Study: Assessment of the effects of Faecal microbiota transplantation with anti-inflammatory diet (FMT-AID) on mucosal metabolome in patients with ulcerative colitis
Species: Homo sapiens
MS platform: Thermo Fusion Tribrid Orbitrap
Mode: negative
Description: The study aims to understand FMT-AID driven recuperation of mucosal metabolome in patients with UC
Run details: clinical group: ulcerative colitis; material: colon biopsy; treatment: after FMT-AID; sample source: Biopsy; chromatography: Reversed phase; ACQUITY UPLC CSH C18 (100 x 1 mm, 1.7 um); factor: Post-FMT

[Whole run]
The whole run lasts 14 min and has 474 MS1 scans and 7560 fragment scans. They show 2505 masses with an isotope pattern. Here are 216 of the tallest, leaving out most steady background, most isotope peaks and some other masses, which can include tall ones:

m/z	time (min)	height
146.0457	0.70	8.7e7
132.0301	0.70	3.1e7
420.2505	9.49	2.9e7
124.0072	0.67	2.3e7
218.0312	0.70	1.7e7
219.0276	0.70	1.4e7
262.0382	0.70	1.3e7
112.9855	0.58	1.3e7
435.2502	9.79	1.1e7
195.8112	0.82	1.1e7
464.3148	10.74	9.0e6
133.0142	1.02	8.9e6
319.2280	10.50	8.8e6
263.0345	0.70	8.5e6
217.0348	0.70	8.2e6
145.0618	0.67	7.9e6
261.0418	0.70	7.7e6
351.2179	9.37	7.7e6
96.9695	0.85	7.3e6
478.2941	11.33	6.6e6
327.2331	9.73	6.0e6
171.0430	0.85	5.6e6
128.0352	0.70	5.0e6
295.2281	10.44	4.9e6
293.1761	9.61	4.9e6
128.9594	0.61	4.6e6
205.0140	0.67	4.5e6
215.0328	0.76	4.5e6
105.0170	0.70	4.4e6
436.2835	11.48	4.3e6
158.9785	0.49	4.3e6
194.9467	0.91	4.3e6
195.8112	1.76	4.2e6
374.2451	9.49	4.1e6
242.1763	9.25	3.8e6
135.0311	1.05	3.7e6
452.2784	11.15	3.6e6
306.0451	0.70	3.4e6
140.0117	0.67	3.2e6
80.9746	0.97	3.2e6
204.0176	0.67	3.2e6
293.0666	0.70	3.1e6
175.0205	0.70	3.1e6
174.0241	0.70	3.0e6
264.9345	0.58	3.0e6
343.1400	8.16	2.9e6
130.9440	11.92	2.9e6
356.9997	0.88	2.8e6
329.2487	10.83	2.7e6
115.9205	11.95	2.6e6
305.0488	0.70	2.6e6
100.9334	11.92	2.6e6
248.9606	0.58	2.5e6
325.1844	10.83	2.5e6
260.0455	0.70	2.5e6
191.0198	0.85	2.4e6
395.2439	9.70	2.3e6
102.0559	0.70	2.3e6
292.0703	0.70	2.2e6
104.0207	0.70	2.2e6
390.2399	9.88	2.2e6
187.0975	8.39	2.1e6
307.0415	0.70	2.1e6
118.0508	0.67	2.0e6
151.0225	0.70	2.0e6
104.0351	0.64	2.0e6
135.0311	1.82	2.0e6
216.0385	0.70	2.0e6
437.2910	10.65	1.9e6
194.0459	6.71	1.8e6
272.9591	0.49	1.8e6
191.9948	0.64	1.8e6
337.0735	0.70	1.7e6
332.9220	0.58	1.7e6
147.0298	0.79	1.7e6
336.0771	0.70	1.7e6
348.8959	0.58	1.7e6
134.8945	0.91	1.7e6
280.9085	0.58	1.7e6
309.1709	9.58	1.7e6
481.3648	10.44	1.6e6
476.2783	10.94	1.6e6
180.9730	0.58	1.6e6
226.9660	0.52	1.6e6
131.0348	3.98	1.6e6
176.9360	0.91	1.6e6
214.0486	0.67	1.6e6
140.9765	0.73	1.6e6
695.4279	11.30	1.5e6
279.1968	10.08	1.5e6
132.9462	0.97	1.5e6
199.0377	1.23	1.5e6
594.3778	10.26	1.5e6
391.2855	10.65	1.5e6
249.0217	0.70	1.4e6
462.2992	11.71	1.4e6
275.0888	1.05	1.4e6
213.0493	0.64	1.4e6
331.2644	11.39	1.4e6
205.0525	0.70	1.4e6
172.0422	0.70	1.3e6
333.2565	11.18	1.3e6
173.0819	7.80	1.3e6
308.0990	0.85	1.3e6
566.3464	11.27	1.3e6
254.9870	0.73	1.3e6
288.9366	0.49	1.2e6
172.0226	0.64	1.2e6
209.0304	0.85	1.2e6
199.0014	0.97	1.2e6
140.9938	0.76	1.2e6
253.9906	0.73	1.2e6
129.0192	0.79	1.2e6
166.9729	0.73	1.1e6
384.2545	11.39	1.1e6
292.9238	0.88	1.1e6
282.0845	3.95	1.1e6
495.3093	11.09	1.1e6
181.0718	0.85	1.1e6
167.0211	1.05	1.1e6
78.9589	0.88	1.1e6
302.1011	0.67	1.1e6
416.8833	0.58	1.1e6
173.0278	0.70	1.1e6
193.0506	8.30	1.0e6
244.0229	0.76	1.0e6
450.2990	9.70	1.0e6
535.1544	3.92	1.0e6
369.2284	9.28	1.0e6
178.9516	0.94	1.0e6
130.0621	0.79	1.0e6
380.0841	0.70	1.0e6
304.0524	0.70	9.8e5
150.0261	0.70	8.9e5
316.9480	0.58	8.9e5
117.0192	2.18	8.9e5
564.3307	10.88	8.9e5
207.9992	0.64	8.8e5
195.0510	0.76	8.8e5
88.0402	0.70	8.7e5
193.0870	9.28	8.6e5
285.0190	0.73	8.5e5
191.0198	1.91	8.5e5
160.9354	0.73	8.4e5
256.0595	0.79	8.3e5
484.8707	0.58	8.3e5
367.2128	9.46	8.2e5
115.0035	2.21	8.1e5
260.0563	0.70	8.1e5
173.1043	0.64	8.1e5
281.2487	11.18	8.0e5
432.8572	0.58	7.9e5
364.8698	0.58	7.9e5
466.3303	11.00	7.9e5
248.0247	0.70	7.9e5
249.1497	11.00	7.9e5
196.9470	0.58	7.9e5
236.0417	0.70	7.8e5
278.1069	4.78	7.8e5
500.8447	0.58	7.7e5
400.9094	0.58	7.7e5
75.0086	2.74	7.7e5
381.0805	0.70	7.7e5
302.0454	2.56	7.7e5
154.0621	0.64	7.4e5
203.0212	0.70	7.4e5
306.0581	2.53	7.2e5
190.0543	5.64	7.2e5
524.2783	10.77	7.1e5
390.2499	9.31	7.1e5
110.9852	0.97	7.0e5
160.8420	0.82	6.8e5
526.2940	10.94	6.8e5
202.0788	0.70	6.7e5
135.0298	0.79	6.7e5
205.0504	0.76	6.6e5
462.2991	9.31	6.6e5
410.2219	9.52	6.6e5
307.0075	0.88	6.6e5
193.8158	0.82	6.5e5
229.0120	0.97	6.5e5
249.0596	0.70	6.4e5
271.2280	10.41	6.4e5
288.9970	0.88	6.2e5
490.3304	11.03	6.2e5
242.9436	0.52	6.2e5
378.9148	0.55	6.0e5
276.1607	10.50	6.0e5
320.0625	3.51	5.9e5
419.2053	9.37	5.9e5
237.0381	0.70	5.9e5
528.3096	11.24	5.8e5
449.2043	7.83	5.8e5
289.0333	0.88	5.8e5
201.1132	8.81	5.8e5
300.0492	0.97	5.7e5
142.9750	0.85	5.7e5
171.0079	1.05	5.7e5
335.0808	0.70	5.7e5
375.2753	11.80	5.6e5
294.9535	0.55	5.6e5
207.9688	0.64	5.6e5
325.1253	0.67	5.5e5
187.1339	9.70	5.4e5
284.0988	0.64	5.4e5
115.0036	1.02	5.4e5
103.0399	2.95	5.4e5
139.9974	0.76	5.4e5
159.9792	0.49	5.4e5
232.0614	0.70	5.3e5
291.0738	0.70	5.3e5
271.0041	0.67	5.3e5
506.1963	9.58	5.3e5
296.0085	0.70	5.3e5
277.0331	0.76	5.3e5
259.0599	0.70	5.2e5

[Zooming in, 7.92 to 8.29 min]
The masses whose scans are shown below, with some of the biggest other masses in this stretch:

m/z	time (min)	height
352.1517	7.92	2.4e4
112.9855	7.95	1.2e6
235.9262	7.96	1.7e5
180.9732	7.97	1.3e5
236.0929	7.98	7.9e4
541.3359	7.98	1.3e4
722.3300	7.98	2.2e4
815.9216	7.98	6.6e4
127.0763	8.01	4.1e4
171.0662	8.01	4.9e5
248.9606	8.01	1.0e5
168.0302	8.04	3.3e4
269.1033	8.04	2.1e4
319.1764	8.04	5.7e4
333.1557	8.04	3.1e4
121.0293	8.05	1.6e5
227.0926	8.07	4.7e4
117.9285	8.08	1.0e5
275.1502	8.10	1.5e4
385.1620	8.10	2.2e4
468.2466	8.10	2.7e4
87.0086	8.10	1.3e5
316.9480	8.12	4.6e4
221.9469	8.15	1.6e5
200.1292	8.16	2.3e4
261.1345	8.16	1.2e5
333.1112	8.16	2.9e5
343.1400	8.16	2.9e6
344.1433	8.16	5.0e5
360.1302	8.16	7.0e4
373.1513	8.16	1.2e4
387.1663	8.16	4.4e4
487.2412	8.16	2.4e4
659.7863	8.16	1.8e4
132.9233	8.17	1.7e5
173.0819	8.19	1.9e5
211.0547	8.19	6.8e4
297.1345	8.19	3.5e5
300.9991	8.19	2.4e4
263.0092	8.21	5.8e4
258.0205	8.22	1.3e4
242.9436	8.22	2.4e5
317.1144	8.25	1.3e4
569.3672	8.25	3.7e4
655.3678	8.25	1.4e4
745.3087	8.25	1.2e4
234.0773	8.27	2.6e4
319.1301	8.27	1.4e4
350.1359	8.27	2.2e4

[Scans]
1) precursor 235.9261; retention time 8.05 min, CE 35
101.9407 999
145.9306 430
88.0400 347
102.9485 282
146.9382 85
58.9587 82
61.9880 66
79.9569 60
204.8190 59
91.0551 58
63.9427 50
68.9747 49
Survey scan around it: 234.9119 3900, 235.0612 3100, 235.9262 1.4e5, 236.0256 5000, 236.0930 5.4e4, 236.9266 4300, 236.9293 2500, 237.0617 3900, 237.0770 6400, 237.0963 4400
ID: Reads as inorganic or metal-containing ion.

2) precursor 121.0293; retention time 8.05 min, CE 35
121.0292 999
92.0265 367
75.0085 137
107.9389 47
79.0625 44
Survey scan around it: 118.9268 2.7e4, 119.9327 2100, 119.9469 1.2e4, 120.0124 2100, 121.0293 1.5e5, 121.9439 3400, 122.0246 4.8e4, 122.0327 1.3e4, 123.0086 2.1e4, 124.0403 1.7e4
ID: Tentatively 4-hydroxybenzaldehyde, O=Cc1ccc(O)cc1 (C7H6O2, [M-H]-). Class: Organooxygen compounds. This scan alone may not settle the call.
Peak assignments:
  m/z 121.0292 precursor
  m/z 92.0265 C6H4O-•
Candidates for C7H6O2 [M-H]-, with the chance of each:
  4-hydroxybenzaldehyde, O=Cc1ccc(O)cc1, p=0.61
  3-Hydroxybenzaldehyde, O=Cc1cccc(O)c1, p=0.17
  something else, p=0.22

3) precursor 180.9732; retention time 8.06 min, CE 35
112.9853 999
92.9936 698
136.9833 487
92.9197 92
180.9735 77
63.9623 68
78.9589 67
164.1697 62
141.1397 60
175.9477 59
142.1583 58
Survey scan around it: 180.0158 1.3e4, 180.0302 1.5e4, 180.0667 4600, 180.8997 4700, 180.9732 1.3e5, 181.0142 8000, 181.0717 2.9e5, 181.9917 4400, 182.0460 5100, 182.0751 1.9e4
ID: Reads as inorganic or metal-containing ion. The spectrum may be mixed.

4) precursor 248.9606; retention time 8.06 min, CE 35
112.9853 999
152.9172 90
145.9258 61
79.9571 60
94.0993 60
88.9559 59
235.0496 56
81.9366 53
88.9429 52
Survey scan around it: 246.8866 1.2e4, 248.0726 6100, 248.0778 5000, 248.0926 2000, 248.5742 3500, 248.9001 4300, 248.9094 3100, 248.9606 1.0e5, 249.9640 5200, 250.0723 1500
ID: Reads as inorganic or metal-containing ion. This scan alone may not settle the call.

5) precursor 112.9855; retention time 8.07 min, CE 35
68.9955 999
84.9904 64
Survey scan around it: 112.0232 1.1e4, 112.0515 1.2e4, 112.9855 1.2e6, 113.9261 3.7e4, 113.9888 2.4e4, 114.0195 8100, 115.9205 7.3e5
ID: [M-H]- of C2HF3O2, probably Trifluoroacetic acid, O=C(O)C(F)(F)F. Class: Carboxylic acids and derivatives.
Peak assignments:
  m/z 84.9904 CF3O- loss of CO
  m/z 68.9955 CF3- loss of CO2
Candidates for C2HF3O2 [M-H]-, with the chance of each:
  Trifluoroacetic acid, O=C(O)C(F)(F)F, p=0.81
  something else, p=0.19

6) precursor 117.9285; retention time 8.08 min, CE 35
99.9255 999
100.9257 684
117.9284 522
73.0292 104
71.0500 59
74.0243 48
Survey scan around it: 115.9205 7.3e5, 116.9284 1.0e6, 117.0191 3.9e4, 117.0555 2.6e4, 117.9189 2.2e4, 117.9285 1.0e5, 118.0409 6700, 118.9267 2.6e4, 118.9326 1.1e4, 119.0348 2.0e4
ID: Reads as inorganic or metal-containing ion.

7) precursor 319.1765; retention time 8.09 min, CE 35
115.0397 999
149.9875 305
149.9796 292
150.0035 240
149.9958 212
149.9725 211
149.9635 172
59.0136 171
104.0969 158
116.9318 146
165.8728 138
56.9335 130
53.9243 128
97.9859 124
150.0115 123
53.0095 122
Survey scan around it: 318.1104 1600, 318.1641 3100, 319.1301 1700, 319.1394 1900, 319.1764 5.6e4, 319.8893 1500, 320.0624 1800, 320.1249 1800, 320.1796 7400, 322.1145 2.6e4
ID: Best ion formula, uncertain: C15H27O7-. Much of the strong signal is not assigned to this ion.

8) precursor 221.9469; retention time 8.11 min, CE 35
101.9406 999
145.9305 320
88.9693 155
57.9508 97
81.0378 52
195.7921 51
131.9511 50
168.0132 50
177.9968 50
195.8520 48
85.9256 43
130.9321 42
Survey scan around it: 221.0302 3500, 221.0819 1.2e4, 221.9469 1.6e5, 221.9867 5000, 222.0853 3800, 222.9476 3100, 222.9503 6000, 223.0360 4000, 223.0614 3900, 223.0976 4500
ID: Reads as inorganic or metal-containing ion.

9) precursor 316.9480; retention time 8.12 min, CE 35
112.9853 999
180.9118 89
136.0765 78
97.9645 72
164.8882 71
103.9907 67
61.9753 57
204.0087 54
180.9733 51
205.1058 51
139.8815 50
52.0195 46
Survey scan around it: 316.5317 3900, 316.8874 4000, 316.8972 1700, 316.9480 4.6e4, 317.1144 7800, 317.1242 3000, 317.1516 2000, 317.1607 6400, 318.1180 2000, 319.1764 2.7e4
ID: Reads as inorganic or metal-containing ion.

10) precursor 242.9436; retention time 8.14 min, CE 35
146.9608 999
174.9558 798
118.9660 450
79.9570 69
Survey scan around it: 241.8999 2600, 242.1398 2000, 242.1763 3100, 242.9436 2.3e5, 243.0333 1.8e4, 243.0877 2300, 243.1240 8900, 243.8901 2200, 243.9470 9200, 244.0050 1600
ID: Reads as inorganic or metal-containing ion. This scan alone may not settle the call.

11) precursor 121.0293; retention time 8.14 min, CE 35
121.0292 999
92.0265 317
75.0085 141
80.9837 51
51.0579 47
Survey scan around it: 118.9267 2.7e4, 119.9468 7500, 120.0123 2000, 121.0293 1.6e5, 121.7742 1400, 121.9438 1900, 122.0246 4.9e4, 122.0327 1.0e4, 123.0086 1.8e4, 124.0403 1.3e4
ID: Best ion formula, uncertain: C7H5O2-.
Peak assignments:
  m/z 121.0292 precursor
  m/z 92.0265 C6H4O-•
Candidates for C7H6O2 [M-H]-, with the chance of each:
  4-hydroxybenzaldehyde, O=Cc1ccc(O)cc1, p=0.36
  something else, p=0.64

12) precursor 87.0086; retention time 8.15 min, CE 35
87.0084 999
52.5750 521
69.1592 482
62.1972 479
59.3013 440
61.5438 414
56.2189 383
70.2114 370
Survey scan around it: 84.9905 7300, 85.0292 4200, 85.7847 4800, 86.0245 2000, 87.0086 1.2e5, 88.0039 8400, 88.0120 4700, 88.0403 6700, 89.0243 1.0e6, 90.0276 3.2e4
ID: The ion is C3H3O3-. Possibly formed in the source. Much of the strong signal is not assigned to this ion.

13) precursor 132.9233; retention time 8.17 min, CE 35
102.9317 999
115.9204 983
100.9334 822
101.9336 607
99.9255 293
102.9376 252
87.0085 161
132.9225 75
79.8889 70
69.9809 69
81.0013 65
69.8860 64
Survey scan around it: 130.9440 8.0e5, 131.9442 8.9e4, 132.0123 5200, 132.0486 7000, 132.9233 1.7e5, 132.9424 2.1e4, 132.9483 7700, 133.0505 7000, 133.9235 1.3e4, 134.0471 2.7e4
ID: Reads as inorganic or metal-containing ion.

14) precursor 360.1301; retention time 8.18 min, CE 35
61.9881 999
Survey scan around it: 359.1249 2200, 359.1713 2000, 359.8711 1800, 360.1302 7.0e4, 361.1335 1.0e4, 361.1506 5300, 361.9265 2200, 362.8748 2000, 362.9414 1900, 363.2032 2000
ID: Best ion formula, uncertain: C15H22NO9-. This scan alone may not settle the call.

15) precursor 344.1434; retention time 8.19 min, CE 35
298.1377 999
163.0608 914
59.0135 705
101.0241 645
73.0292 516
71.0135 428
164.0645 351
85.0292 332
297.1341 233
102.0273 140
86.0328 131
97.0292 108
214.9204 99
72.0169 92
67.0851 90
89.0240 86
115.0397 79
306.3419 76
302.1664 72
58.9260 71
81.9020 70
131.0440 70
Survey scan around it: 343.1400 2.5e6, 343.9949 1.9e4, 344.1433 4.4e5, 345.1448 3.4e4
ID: The ion is C16H23O8-. What was isolated is the M+1 isotope of that ion.

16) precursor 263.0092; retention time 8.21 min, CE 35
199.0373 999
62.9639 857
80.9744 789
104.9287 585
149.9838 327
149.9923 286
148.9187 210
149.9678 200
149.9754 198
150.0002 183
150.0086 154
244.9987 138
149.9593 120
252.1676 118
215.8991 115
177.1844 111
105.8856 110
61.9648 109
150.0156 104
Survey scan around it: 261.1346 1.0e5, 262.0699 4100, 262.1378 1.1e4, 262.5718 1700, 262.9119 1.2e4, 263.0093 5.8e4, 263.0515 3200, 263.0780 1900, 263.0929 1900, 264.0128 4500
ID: Losses from the precursor: H2O to 244.9987. Ranked ion formulas (unconfirmed): C5H13O8P2-, score 0.90. The first would be C5H14O8P2 as [M-H]-. If C5H13O8P2-: assigned product ions: 244.9987 C5H11O7P2-, 80.9744 H2O3P-.

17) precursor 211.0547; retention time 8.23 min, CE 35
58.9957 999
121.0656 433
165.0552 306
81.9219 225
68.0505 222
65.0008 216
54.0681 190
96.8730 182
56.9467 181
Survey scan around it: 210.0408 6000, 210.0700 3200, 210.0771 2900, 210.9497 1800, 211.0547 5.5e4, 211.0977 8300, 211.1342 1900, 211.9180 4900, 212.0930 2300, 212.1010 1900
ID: Likely formula C9H12N2O2S ([M-H]-, ion C9H11N2O2S-). Class: Carboxylic acids and derivatives. This scan alone may not settle the call.
Peak assignments:
  m/z 121.0656 C8H9O- loss of CH2N2OS
  m/z 68.0505 C4H6N-
  m/z 58.9957 C2H3S-

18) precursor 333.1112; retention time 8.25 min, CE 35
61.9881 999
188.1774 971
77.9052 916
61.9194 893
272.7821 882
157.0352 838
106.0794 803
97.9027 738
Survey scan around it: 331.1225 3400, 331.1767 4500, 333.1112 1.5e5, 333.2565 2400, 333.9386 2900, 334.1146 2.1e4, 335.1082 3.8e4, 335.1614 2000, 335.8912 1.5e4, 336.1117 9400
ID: The ion is C15H22ClO6-. Another ion of the same compound would help confirm this. Much of the strong signal is not assigned to this ion.

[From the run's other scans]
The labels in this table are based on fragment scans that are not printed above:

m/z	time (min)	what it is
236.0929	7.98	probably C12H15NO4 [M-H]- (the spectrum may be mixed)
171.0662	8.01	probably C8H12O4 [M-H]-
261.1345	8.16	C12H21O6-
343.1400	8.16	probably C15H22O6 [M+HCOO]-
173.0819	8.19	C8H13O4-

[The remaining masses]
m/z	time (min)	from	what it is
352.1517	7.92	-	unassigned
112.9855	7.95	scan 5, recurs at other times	likely Trifluoroacetic acid, C2HF3O2 [M-H]-, usually a lab contaminant (perhaps background, or a peak's tail)
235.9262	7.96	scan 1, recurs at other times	probably an inorganic or metal-containing ion (perhaps background, or a peak's tail)
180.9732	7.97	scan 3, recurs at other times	probably an inorganic or metal-containing ion (perhaps background, or a peak's tail)
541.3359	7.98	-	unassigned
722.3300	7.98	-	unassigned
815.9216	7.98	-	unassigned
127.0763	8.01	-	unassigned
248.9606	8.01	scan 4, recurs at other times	probably an inorganic or metal-containing ion (perhaps background, or a peak's tail)
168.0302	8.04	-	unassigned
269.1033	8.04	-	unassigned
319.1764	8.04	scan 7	tentatively C15H27O7- (the spectrum may be mixed)
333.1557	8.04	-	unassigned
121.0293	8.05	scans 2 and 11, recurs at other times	tentatively 4-hydroxybenzaldehyde, C7H6O2 [M-H]- (perhaps background, or a peak's tail)
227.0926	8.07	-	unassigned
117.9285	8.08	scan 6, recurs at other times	probably an inorganic or metal-containing ion (perhaps background, or a peak's tail)
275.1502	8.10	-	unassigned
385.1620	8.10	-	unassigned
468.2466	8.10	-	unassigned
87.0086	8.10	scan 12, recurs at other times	probably C3H3O3- (the spectrum may be mixed) (perhaps background, or a peak's tail)
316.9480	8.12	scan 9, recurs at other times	probably an inorganic or metal-containing ion (perhaps background, or a peak's tail)
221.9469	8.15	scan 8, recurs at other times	probably an inorganic or metal-containing ion (perhaps background, or a peak's tail)
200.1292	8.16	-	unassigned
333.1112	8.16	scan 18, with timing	probably [M+Cl]- of the molecule that gives 343.1400 (C15H22O6)
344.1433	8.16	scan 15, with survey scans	probably an isotope peak of 343.1400
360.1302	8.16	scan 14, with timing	probably [M+NO3]- of the molecule that gives 343.1400 (C15H22O6)
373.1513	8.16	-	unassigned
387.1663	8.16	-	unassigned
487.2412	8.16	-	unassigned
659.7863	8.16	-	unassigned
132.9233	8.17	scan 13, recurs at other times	probably an inorganic or metal-containing ion (perhaps background, or a peak's tail)
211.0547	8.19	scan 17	probably C9H12N2O2S [M-H]-
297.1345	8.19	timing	probably [M-H]- of the molecule that gives 343.1400 (C15H22O6)
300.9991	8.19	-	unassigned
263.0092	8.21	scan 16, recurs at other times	unassigned (perhaps background, or a peak's tail)
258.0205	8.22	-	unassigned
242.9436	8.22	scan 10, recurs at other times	probably an inorganic or metal-containing ion (perhaps background, or a peak's tail)
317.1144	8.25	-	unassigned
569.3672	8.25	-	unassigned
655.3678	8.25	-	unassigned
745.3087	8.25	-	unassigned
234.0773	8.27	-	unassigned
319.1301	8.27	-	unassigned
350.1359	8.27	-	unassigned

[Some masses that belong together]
- At 8.16 min, 4 masses probably come from one molecule, C15H22O6: 343.1400 [M+HCOO]-, 297.1345 [M-H]-, 333.1112 [M+Cl]- and 360.1302 [M+NO3]-.